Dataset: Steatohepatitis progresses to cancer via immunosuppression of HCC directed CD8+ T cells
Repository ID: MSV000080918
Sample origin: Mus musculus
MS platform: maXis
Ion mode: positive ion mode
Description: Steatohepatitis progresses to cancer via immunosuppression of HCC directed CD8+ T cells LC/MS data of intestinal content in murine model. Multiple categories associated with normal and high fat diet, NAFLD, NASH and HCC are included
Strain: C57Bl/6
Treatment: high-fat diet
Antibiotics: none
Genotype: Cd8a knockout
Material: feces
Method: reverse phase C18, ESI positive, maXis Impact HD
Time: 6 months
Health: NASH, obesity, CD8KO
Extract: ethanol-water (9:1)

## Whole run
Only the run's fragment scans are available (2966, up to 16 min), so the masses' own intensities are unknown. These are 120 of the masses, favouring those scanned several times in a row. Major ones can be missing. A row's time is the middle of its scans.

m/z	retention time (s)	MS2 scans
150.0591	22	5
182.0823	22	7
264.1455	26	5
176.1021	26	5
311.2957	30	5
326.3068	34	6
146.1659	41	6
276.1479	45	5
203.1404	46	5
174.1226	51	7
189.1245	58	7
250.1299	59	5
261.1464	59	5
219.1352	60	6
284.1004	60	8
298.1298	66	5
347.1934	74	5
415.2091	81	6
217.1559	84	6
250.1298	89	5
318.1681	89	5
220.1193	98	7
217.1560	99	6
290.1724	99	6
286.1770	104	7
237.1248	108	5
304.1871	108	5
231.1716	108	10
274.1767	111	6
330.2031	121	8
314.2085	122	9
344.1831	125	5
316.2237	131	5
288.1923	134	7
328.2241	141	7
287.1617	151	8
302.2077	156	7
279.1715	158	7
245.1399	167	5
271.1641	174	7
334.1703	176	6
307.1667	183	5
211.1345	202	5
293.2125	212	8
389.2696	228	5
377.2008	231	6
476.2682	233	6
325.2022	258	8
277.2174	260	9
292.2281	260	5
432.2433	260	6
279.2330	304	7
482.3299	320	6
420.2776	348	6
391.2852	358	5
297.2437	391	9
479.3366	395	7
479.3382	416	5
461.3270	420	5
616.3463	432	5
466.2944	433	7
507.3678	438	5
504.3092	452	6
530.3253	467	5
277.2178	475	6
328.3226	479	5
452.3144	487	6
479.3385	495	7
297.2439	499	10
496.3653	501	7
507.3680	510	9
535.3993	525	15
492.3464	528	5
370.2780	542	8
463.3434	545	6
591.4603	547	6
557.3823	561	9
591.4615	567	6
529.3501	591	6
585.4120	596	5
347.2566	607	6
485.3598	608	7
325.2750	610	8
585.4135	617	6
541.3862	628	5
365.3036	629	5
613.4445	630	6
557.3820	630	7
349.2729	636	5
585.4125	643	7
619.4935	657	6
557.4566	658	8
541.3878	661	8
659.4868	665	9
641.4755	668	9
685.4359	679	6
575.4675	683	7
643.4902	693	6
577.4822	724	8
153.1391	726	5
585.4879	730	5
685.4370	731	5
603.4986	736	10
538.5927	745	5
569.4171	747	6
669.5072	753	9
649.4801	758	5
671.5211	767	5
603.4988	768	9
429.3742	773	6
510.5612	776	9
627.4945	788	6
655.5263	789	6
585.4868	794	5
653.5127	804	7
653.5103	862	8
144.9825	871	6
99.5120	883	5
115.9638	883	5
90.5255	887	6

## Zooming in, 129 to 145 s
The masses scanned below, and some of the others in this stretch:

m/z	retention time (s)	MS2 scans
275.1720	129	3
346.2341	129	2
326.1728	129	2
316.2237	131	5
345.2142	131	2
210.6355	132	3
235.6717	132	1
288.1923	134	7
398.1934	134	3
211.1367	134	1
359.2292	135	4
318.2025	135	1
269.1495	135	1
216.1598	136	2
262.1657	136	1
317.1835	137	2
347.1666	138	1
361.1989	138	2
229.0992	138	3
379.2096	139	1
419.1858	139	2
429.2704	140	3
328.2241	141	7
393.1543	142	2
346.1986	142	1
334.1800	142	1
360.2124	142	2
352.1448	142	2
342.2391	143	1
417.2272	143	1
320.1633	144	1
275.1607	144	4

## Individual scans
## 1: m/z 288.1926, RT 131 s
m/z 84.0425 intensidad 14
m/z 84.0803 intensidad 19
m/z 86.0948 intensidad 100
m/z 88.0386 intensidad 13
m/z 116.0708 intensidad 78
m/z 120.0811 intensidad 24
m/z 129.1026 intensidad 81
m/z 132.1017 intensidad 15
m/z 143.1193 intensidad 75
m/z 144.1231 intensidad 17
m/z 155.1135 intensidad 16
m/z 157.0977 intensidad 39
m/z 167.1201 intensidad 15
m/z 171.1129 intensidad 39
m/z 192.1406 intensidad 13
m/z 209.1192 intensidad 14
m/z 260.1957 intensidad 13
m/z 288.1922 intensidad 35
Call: Tentative composition C13H26N3O4+. A better scan would help confirm this.
Structure candidates for C13H25N3O4 [M+H]+, most likely first:
Gly-Ile-Val, CCC(C)C(NC(=O)CN)C(=O)NC(C(=O)O)C(C)C: 0.11
Val-Gly-Ile, CCC(C)C(NC(=O)CNC(=O)C(N)C(C)C)C(=O)O: 0.07
Gly-Val-Ile, CCC(C)C(NC(=O)C(NC(=O)CN)C(C)C)C(=O)O: 0.04
Ile-Gly-Val, CCC(C)C(N)C(=O)NCC(=O)NC(C(=O)O)C(C)C: 0.03
none of these: 0.75
Assigned peaks:
84.0803 C5H10N+
86.0948 C5H12N+
88.0386 C3H6NO2+
116.0708 C5H10NO2+
120.0811 C8H10N+
129.1026 C6H13N2O+
132.1017 C6H14NO2+
143.1193 C7H15N2O+
157.0977 C7H13N2O2+
171.1129 C8H15N2O2+
209.1192 C12H17O3+
260.1957 C12H26N3O3+
288.1922 precursor

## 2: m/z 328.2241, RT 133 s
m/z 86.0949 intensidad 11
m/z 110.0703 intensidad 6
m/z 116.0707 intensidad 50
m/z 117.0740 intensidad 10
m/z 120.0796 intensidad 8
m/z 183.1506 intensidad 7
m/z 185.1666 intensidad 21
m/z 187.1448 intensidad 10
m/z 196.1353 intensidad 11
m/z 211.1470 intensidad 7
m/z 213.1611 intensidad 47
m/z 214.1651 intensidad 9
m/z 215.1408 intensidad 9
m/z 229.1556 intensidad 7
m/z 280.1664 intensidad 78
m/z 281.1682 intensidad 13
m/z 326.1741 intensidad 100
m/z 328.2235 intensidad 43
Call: Ion formula C16H30N3O4+; adduct and structure open.
Assigned peaks:
86.0949 C5H12N+
110.0703 C5H8N3+
116.0707 C5H10NO2+
120.0796 C8H10N+
183.1506 C10H19N2O+
185.1666 C10H21N2O+
187.1448 C9H19N2O2+
213.1611 C11H21N2O2+
229.1556 C11H21N2O3+
280.1664 C14H22N3O3+
328.2235 precursor

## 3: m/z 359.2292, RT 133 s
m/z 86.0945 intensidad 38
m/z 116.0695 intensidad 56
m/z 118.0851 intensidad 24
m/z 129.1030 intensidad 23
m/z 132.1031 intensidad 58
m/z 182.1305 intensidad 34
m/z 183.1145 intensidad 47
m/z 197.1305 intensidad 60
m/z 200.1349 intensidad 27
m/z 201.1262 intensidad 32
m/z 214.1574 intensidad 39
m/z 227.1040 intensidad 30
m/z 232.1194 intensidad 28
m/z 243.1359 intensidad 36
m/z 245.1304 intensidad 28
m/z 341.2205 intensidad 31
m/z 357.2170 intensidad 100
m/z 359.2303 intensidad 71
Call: C16H31N4O5+; most likely C16H30N4O5 as [M+H]+. No structure assigned.
Assigned peaks:
116.0695 C5H10NO2+
118.0851 C5H12NO2+
129.1030 C6H13N2O+
132.1031 C6H14NO2+
183.1145 C9H15N2O2+
201.1262 C14H17O+
214.1574 C15H20N+
227.1040 C10H15N2O4+
232.1194 C10H18NO5+
245.1304 C14H17N2O2+
341.2205 C16H29N4O4+
359.2303 precursor

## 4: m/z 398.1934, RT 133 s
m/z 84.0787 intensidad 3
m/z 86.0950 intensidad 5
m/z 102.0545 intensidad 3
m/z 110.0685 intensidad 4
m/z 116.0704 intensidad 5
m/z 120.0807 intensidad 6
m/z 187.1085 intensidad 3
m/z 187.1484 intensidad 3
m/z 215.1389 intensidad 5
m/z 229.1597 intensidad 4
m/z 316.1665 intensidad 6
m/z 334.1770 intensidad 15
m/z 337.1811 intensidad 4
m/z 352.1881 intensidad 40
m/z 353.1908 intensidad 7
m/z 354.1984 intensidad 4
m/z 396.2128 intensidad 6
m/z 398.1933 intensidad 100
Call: Mass differences fit CH2O2 to 352.1881, CH2O2 + H2O to 334.1770. Low-mass fragments fit 116.0704 C5H10NO2+, 102.0545 C4H8NO2+, 86.0950 C5H12N+. Formula candidates: C18H28N3O7+, score 0.41.

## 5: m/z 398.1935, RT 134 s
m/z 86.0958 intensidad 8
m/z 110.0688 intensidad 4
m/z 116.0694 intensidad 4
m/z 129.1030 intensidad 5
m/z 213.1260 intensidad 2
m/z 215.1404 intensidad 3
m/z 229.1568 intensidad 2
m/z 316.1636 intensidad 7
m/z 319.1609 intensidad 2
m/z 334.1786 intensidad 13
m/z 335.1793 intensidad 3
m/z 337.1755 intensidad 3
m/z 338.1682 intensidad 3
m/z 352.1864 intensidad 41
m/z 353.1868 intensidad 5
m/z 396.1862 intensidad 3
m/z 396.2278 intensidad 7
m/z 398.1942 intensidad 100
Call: Mass differences fit CH2O2 to 352.1864, CH2O2 + H2O to 334.1786. Low-mass fragments fit 116.0694 C5H10NO2+, 86.0958 C5H12N+. Formula candidates: C18H28N3O7+, score 0.28.

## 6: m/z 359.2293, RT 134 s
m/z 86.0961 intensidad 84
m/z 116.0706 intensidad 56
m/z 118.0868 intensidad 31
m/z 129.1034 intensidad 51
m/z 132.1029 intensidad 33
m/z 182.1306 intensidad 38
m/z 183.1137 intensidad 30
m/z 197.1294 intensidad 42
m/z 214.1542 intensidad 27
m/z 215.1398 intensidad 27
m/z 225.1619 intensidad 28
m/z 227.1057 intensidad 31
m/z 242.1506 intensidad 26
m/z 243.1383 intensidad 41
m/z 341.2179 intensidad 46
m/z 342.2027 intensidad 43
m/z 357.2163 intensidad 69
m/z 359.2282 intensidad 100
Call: Tentative composition C16H31N4O5+.
Assigned peaks:
86.0961 C5H12N+
116.0706 C5H10NO2+
118.0868 C5H12NO2+
129.1034 C6H13N2O+
132.1029 C6H14NO2+
183.1137 C9H15N2O2+
197.1294 C10H17N2O2+
214.1542 C10H20N3O2+
215.1398 C10H19N2O3+
225.1619 C12H21N2O2+
242.1506 C11H20N3O3+
341.2179 C16H29N4O4+
342.2027 C16H28N3O5+
359.2282 precursor

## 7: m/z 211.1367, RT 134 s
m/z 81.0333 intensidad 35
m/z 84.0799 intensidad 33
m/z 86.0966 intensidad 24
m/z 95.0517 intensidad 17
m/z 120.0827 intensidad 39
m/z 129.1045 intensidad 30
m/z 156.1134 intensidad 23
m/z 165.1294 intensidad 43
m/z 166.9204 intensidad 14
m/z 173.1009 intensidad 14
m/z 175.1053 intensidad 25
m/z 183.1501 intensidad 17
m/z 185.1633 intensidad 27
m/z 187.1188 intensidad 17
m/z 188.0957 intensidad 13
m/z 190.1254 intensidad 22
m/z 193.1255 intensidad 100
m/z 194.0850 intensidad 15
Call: Mass differences fit H2O to 193.1255.

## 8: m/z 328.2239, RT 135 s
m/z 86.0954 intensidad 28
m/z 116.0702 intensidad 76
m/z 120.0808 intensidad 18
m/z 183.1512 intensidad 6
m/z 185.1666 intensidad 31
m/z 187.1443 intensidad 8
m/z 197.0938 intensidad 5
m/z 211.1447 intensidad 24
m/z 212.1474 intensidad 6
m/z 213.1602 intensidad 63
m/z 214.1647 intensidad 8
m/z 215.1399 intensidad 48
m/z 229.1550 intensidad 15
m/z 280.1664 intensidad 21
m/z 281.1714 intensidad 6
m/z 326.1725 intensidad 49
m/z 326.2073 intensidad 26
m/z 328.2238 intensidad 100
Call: Tentatively Ile-Val-Pro, CCC(C)C(N)C(=O)NC(C(=O)N1CCCC1C(=O)O)C(C)C or a related isomer (C16H29N3O4, [M+H]+).
Structure candidates for C16H29N3O4 [M+H]+, most likely first:
Leu-Val-Pro, CC(C)CC(N)C(=O)NC(C(=O)N1CCCC1C(=O)O)C(C)C: 0.06
Ile-Val-Pro, CCC(C)C(N)C(=O)NC(C(=O)N1CCCC1C(=O)O)C(C)C: 0.06
none of these: 0.88
Assigned peaks:
86.0954 C5H12N+
116.0702 C5H10NO2+
120.0808 C8H10N+
185.1666 C10H21N2O+
187.1443 C9H19N2O2+
197.0938 C9H13N2O3+
211.1447 C11H19N2O2+
213.1602 C11H21N2O2+
215.1399 C10H19N2O3+
229.1550 C11H21N2O3+
280.1664 C14H22N3O3+
328.2238 precursor

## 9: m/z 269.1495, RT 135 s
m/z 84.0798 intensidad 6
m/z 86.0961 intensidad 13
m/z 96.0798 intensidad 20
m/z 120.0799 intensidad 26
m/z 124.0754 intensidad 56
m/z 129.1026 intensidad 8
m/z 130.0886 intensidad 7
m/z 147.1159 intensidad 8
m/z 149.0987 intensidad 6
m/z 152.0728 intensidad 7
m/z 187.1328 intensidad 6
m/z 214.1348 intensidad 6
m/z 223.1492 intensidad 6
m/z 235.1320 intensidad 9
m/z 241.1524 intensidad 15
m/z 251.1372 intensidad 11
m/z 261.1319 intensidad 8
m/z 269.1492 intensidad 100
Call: C13H21N2O4+; most likely C13H20N2O4 as [M+H]+. No structure assigned.
Assigned peaks:
84.0798 C5H10N+
86.0961 C5H12N+
96.0798 C6H10N+
120.0799 C8H10N+
124.0754 C7H10NO+
129.1026 C6H13N2O+
147.1159 C11H15+
187.1328 C10H19O3+
241.1524 C12H21N2O3+
251.1372 C13H19N2O3+
269.1492 precursor

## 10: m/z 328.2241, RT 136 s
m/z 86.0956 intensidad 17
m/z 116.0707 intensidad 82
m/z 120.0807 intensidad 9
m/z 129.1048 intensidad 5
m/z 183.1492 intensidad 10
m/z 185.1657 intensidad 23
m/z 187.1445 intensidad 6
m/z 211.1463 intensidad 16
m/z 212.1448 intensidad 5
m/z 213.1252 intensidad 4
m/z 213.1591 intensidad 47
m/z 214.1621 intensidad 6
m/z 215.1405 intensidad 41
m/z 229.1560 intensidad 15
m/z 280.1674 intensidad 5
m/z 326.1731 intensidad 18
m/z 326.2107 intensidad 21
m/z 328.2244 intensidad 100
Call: Tentatively Ile-Val-Pro, CCC(C)C(N)C(=O)NC(C(=O)N1CCCC1C(=O)O)C(C)C or a related isomer (C16H29N3O4, [M+H]+).
Structure candidates for C16H29N3O4 [M+H]+, most likely first:
Leu-Val-Pro, CC(C)CC(N)C(=O)NC(C(=O)N1CCCC1C(=O)O)C(C)C: 0.06
Ile-Val-Pro, CCC(C)C(N)C(=O)NC(C(=O)N1CCCC1C(=O)O)C(C)C: 0.06
none of these: 0.88
Assigned peaks:
86.0956 C5H12N+
116.0707 C5H10NO2+
120.0807 C8H10N+
183.1492 C10H19N2O+
185.1657 C10H21N2O+
187.1445 C9H19N2O2+
212.1448 C15H18N+
213.1591 C11H21N2O2+
215.1405 C10H19N2O3+
229.1560 C11H21N2O3+
280.1674 C14H22N3O3+
328.2244 precursor

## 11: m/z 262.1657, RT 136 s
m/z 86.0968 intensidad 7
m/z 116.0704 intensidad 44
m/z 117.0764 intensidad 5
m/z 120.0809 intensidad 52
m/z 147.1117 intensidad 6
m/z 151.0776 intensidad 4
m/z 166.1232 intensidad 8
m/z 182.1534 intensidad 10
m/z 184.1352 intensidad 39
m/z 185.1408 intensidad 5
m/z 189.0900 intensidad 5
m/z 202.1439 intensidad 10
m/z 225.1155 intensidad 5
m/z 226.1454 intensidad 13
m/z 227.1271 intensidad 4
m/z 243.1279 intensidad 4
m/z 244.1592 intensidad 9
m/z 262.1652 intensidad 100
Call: C12H24NO5+; most likely C12H23NO5 as [M+H]+. No structure assigned.
Assigned peaks:
86.0968 C5H12N+
116.0704 C5H10NO2+
120.0809 C8H10N+
166.1232 C10H16NO+
182.1534 C11H20NO+
202.1439 C10H20NO3+
226.1454 C12H20NO3+
227.1271 C12H19O4+
262.1652 precursor

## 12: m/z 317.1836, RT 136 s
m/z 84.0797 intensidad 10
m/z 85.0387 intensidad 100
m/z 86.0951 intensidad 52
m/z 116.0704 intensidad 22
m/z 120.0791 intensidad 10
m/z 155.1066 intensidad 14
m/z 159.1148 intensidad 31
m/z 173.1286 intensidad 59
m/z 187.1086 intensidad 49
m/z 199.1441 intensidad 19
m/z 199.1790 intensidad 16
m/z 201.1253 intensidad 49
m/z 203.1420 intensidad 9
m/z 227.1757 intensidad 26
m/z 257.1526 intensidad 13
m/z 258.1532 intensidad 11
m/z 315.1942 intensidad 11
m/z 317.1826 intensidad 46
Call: Tentative composition C13H25N4O5+. The call may need more than this one scan.
Assigned peaks:
84.0797 C5H10N+
85.0387 C3H5N2O+
86.0951 C5H12N+
116.0704 C5H10NO2+
120.0791 C8H10N+
155.1066 C9H15O2+
173.1286 C8H17N2O2+
187.1086 C8H15N2O3+
199.1441 C10H19N2O2+
199.1790 C11H23N2O+
227.1757 C12H23N2O2+
317.1826 precursor

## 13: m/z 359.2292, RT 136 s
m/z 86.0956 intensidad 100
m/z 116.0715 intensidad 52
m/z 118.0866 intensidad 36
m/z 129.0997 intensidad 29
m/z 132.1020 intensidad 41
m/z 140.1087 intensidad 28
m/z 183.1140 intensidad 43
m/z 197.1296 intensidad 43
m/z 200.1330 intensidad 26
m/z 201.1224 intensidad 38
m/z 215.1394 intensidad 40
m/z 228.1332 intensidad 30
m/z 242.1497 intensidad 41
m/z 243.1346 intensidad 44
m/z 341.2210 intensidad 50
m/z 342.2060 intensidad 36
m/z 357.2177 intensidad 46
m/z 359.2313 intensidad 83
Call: Tentative composition C16H31N4O5+.
Structure candidates for C16H30N4O5 [M+H]+, most likely first:
Leu-Asn-Ile, CCC(C)C(NC(=O)C(CC(N)=O)NC(=O)C(N)CC(C)C)C(=O)O: 0.14
Leu-Asn-Leu, CC(C)CC(N)C(=O)NC(CC(N)=O)C(=O)NC(CC(C)C)C(=O)O: 0.05
Leu-Gln-Val, CC(C)CC(N)C(=O)NC(CCC(N)=O)C(=O)NC(C(=O)O)C(C)C: 0.05
Ile-Asn-Ile, CCC(C)C(N)C(=O)NC(CC(N)=O)C(=O)NC(C(=O)O)C(C)CC: 0.05
Val-Gln-Ile, CCC(C)C(NC(=O)C(CCC(N)=O)NC(=O)C(N)C(C)C)C(=O)O: 0.04
none of these: 0.67
Assigned peaks:
86.0956 C5H12N+
116.0715 C5H10NO2+
118.0866 C5H12NO2+
132.1020 C6H14NO2+
183.1140 C9H15N2O2+
197.1296 C10H17N2O2+
201.1224 C9H17N2O3+
215.1394 C10H19N2O3+
228.1332 C10H18N3O3+
242.1497 C11H20N3O3+
243.1346 C11H19N2O4+
341.2210 C16H29N4O4+
342.2060 C16H28N3O5+
359.2313 precursor

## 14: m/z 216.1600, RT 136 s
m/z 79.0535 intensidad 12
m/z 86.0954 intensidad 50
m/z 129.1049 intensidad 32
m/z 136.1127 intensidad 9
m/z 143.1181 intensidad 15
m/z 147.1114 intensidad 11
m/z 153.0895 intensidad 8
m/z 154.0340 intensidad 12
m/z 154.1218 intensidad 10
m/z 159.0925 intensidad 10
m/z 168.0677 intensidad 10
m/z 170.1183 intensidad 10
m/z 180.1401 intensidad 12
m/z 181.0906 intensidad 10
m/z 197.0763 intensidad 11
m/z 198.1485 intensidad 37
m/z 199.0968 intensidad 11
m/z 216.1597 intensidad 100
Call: C11H22NO3+; most likely C11H21NO3 as [M+H]+. No structure assigned.

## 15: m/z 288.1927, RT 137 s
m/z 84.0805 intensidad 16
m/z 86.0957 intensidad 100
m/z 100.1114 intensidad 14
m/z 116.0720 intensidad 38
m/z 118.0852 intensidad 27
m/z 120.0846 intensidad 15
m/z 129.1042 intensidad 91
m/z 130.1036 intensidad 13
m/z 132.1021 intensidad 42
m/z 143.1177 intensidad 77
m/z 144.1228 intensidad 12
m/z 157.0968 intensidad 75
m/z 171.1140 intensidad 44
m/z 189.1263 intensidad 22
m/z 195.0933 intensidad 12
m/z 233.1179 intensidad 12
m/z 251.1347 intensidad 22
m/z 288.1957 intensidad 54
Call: Low-mass fragments fit 118.0852 C5H12NO2+, 116.0720 C5H10NO2+, 100.1114 C6H14N+, 86.0957 C5H12N+, 84.0805 C5H10N+.

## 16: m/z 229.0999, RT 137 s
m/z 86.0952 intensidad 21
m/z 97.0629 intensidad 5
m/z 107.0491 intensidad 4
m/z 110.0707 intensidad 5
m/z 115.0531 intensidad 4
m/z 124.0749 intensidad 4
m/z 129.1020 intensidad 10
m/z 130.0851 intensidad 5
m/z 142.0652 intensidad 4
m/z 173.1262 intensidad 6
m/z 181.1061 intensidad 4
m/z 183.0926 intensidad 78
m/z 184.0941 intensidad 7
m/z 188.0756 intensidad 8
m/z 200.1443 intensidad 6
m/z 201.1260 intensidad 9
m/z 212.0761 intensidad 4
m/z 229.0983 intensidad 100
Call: [M+H]+ of C13H12N2O2; best candidate, uncertain: CC1=NC(C(=O)O)Cc2c1[nH]c1ccccc21. A better scan would help confirm this.
Structure candidates for C13H12N2O2 [M+H]+, most likely first:
CC1=NC(C(=O)O)Cc2c1[nH]c1ccccc21: 0.64
none of these: 0.36
Assigned peaks:
107.0491 C7H7O+
115.0531 C9H7+
124.0749 C7H10NO+
142.0652 C10H8N+
183.0926 C12H11N2+
229.0983 precursor

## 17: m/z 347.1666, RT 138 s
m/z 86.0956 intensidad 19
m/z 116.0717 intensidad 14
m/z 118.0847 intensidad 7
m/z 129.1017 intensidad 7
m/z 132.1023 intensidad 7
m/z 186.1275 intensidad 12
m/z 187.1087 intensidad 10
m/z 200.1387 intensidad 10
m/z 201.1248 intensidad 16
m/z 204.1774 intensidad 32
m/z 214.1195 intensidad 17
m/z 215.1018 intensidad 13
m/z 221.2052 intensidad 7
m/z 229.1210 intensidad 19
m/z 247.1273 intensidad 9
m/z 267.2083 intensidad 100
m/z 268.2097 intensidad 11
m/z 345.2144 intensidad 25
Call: Mass differences fit SO3 to 267.2083. Low-mass fragments fit 118.0847 C5H12NO2+, 116.0717 C5H10NO2+, 86.0956 C5H12N+.

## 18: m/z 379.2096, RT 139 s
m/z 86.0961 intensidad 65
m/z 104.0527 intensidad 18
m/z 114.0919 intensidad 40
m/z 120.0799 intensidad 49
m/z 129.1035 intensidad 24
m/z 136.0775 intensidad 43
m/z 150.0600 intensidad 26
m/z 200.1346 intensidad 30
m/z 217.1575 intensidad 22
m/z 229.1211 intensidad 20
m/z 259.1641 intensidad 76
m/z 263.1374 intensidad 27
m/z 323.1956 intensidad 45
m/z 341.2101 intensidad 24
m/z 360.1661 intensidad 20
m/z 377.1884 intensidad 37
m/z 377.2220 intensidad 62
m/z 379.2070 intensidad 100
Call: Mass differences fit C6H10O5 to 217.1575. Low-mass fragments fit 86.0961 C5H12N+.

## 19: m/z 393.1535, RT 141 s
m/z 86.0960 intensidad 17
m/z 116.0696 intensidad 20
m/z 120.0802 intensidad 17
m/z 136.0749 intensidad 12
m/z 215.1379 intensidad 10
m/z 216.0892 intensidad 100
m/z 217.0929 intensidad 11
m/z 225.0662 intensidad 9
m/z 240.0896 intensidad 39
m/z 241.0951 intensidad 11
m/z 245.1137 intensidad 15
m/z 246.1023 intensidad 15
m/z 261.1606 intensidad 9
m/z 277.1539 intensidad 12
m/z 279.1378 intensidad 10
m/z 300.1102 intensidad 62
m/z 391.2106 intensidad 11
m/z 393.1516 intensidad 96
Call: Tentative composition C16H21N6O6+. A better scan would help confirm this.
Structure candidates for C16H20N6O6 [M+H]+, most likely first:
COC(=O)NC(C(=O)OC)C(O)Cc1c(C)nc2n(C)c3nc[nH]c3c(=O)n12: 0.24
none of these: 0.76
Assigned peaks:
86.0960 C5H12N+
116.0696 C5H10NO2+
120.0802 C8H10N+
136.0749 C8H10NO+
225.0662 C13H9N2O2+
279.1378 C15H15N6+
300.1102 C14H14N5O3+
393.1516 precursor

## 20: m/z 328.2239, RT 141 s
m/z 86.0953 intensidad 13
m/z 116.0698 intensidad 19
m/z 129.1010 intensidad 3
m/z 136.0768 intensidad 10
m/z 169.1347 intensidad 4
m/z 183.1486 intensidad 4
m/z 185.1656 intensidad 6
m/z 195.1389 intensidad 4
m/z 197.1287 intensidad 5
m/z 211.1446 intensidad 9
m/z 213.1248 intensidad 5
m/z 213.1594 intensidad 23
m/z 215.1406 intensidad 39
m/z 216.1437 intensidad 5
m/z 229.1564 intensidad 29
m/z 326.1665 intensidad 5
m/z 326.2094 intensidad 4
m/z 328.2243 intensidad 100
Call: Tentatively Ile-Pro-Val, CCC(C)C(N)C(=O)N1CCCC1C(=O)NC(C(=O)O)C(C)C or a related isomer (C16H29N3O4, [M+H]+).
Structure candidates for C16H29N3O4 [M+H]+, most likely first:
Ile-Pro-Val, CCC(C)C(N)C(=O)N1CCCC1C(=O)NC(C(=O)O)C(C)C: 0.14
Leu-Pro-Val, CC(C)CC(N)C(=O)N1CCCC1C(=O)NC(C(=O)O)C(C)C: 0.06
Leu-Val-Pro, CC(C)CC(N)C(=O)NC(C(=O)N1CCCC1C(=O)O)C(C)C: 0.03
none of these: 0.77
Assigned peaks:
86.0953 C5H12N+
116.0698 C5H10NO2+
129.1010 C6H13N2O+
136.0768 C8H10NO+
169.1347 C9H17N2O+
183.1486 C10H19N2O+
185.1656 C10H21N2O+
195.1389 C12H19O2+
197.1287 C10H17N2O2+
211.1446 C11H19N2O2+
213.1248 C10H17N2O3+
213.1594 C11H21N2O2+
229.1564 C11H21N2O3+
328.2243 precursor

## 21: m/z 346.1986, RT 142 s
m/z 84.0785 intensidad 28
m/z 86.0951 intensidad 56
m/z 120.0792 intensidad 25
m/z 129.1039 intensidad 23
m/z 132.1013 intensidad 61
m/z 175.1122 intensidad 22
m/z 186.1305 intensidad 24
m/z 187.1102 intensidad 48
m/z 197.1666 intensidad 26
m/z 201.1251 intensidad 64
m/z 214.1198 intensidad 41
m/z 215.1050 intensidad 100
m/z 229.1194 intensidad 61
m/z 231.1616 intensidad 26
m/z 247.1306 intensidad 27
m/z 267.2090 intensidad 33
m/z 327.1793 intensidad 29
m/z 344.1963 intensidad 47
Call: Low-mass fragments fit 129.1039 C6H13N2O+, 86.0951 C5H12N+.

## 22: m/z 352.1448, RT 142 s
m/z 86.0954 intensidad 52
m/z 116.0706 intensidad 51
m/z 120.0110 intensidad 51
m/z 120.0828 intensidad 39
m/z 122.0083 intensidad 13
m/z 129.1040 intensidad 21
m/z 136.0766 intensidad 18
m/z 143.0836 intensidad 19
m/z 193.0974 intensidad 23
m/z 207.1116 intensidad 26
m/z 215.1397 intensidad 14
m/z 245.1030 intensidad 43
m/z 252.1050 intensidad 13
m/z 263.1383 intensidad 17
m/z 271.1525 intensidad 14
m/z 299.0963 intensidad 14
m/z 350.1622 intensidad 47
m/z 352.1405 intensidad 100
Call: C14H26NO7S+; most likely C14H25NO7S as [M+H]+. No structure assigned. A better scan would help confirm this.
Assigned peaks:
86.0954 C5H12N+
116.0706 C5H10NO2+
120.0110 C3H6NO2S+
120.0828 C5H14NS+
122.0083 C2H4NO5+
136.0766 C8H10NO+
245.1030 C11H17O6+
271.1525 C14H23O5+
299.0963 C14H19O5S+
352.1405 precursor

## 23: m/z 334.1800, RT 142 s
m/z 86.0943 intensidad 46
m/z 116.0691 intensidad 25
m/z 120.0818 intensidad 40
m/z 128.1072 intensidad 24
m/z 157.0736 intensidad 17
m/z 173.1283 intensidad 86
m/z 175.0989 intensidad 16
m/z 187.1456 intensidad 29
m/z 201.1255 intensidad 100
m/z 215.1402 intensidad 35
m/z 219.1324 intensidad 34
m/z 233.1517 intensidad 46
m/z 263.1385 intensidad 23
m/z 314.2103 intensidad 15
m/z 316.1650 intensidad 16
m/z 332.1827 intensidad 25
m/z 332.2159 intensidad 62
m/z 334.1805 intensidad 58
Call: Low-mass fragments fit 116.0691 C5H10NO2+.

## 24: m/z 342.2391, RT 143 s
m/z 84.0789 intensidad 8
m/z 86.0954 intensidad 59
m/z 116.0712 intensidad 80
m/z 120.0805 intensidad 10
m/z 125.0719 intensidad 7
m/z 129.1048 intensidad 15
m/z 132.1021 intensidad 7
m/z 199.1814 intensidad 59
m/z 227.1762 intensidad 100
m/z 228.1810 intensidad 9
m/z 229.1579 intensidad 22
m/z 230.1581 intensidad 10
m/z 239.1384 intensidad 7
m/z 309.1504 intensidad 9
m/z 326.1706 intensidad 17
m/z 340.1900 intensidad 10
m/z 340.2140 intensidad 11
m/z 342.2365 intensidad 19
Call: Tentative composition C17H32N3O4+.
Structure candidates for C17H31N3O4 [M+H]+, most likely first:
Leu-Ile-Pro, CCC(C)C(NC(=O)C(N)CC(C)C)C(=O)N1CCCC1C(=O)O: 0.18
Ile-Ile-Pro, CCC(C)C(N)C(=O)NC(C(=O)N1CCCC1C(=O)O)C(C)CC: 0.17
Ile-Leu-Pro, CCC(C)C(N)C(=O)NC(CC(C)C)C(=O)N1CCCC1C(=O)O: 0.14
Leu-Leu-Pro, CC(C)CC(N)C(=O)NC(CC(C)C)C(=O)N1CCCC1C(=O)O: 0.14
none of these: 0.37
Assigned peaks:
86.0954 C5H12N+
116.0712 C5H10NO2+
120.0805 C8H10N+
125.0719 C6H9N2O+
132.1021 C6H14NO2+
199.1814 C11H23N2O+
227.1762 C12H23N2O2+
229.1579 C16H21O+
239.1384 C12H19N2O3+
342.2365 precursor

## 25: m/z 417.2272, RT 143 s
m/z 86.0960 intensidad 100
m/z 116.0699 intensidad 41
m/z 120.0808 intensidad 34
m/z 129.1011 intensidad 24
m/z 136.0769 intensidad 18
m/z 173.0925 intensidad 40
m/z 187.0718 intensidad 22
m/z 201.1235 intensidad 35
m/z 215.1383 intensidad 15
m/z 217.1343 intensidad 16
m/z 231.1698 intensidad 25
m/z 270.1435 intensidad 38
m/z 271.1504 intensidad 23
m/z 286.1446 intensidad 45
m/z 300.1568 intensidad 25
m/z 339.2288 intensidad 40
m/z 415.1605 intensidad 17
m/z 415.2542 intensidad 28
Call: Low-mass fragments fit 116.0699 C5H10NO2+, 86.0960 C5H12N+.

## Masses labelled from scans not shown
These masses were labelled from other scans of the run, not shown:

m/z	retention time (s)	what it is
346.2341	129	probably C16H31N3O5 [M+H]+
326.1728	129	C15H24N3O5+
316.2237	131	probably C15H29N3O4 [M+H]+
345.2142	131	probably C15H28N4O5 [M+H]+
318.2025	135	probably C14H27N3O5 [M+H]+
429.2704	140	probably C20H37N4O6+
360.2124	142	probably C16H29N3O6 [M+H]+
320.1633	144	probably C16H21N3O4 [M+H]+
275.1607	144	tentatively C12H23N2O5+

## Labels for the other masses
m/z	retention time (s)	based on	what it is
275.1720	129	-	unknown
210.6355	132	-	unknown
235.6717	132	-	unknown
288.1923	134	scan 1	tentatively C13H26N3O4+
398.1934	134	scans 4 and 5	unknown
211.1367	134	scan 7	unknown
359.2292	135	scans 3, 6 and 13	probably C16H30N4O5 [M+H]+
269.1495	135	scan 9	probably C13H20N2O4 [M+H]+
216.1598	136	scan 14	probably C11H21NO3 [M+H]+
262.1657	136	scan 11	probably C12H23NO5 [M+H]+
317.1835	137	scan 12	tentatively C13H25N4O5+
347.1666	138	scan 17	unknown
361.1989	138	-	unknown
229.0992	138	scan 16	tentatively CC1=NC(C(=O)O)Cc2c1[nH]c1ccccc21, C13H12N2O2 [M+H]+
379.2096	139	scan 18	unknown
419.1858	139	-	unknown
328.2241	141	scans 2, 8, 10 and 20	tentatively Ile-Val-Pro or an isomer, C16H29N3O4 [M+H]+
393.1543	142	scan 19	tentatively C16H21N6O6+
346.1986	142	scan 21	unknown
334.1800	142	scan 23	unknown
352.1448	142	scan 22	probably C14H25NO7S [M+H]+
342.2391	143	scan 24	tentatively C17H32N3O4+
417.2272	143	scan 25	unknown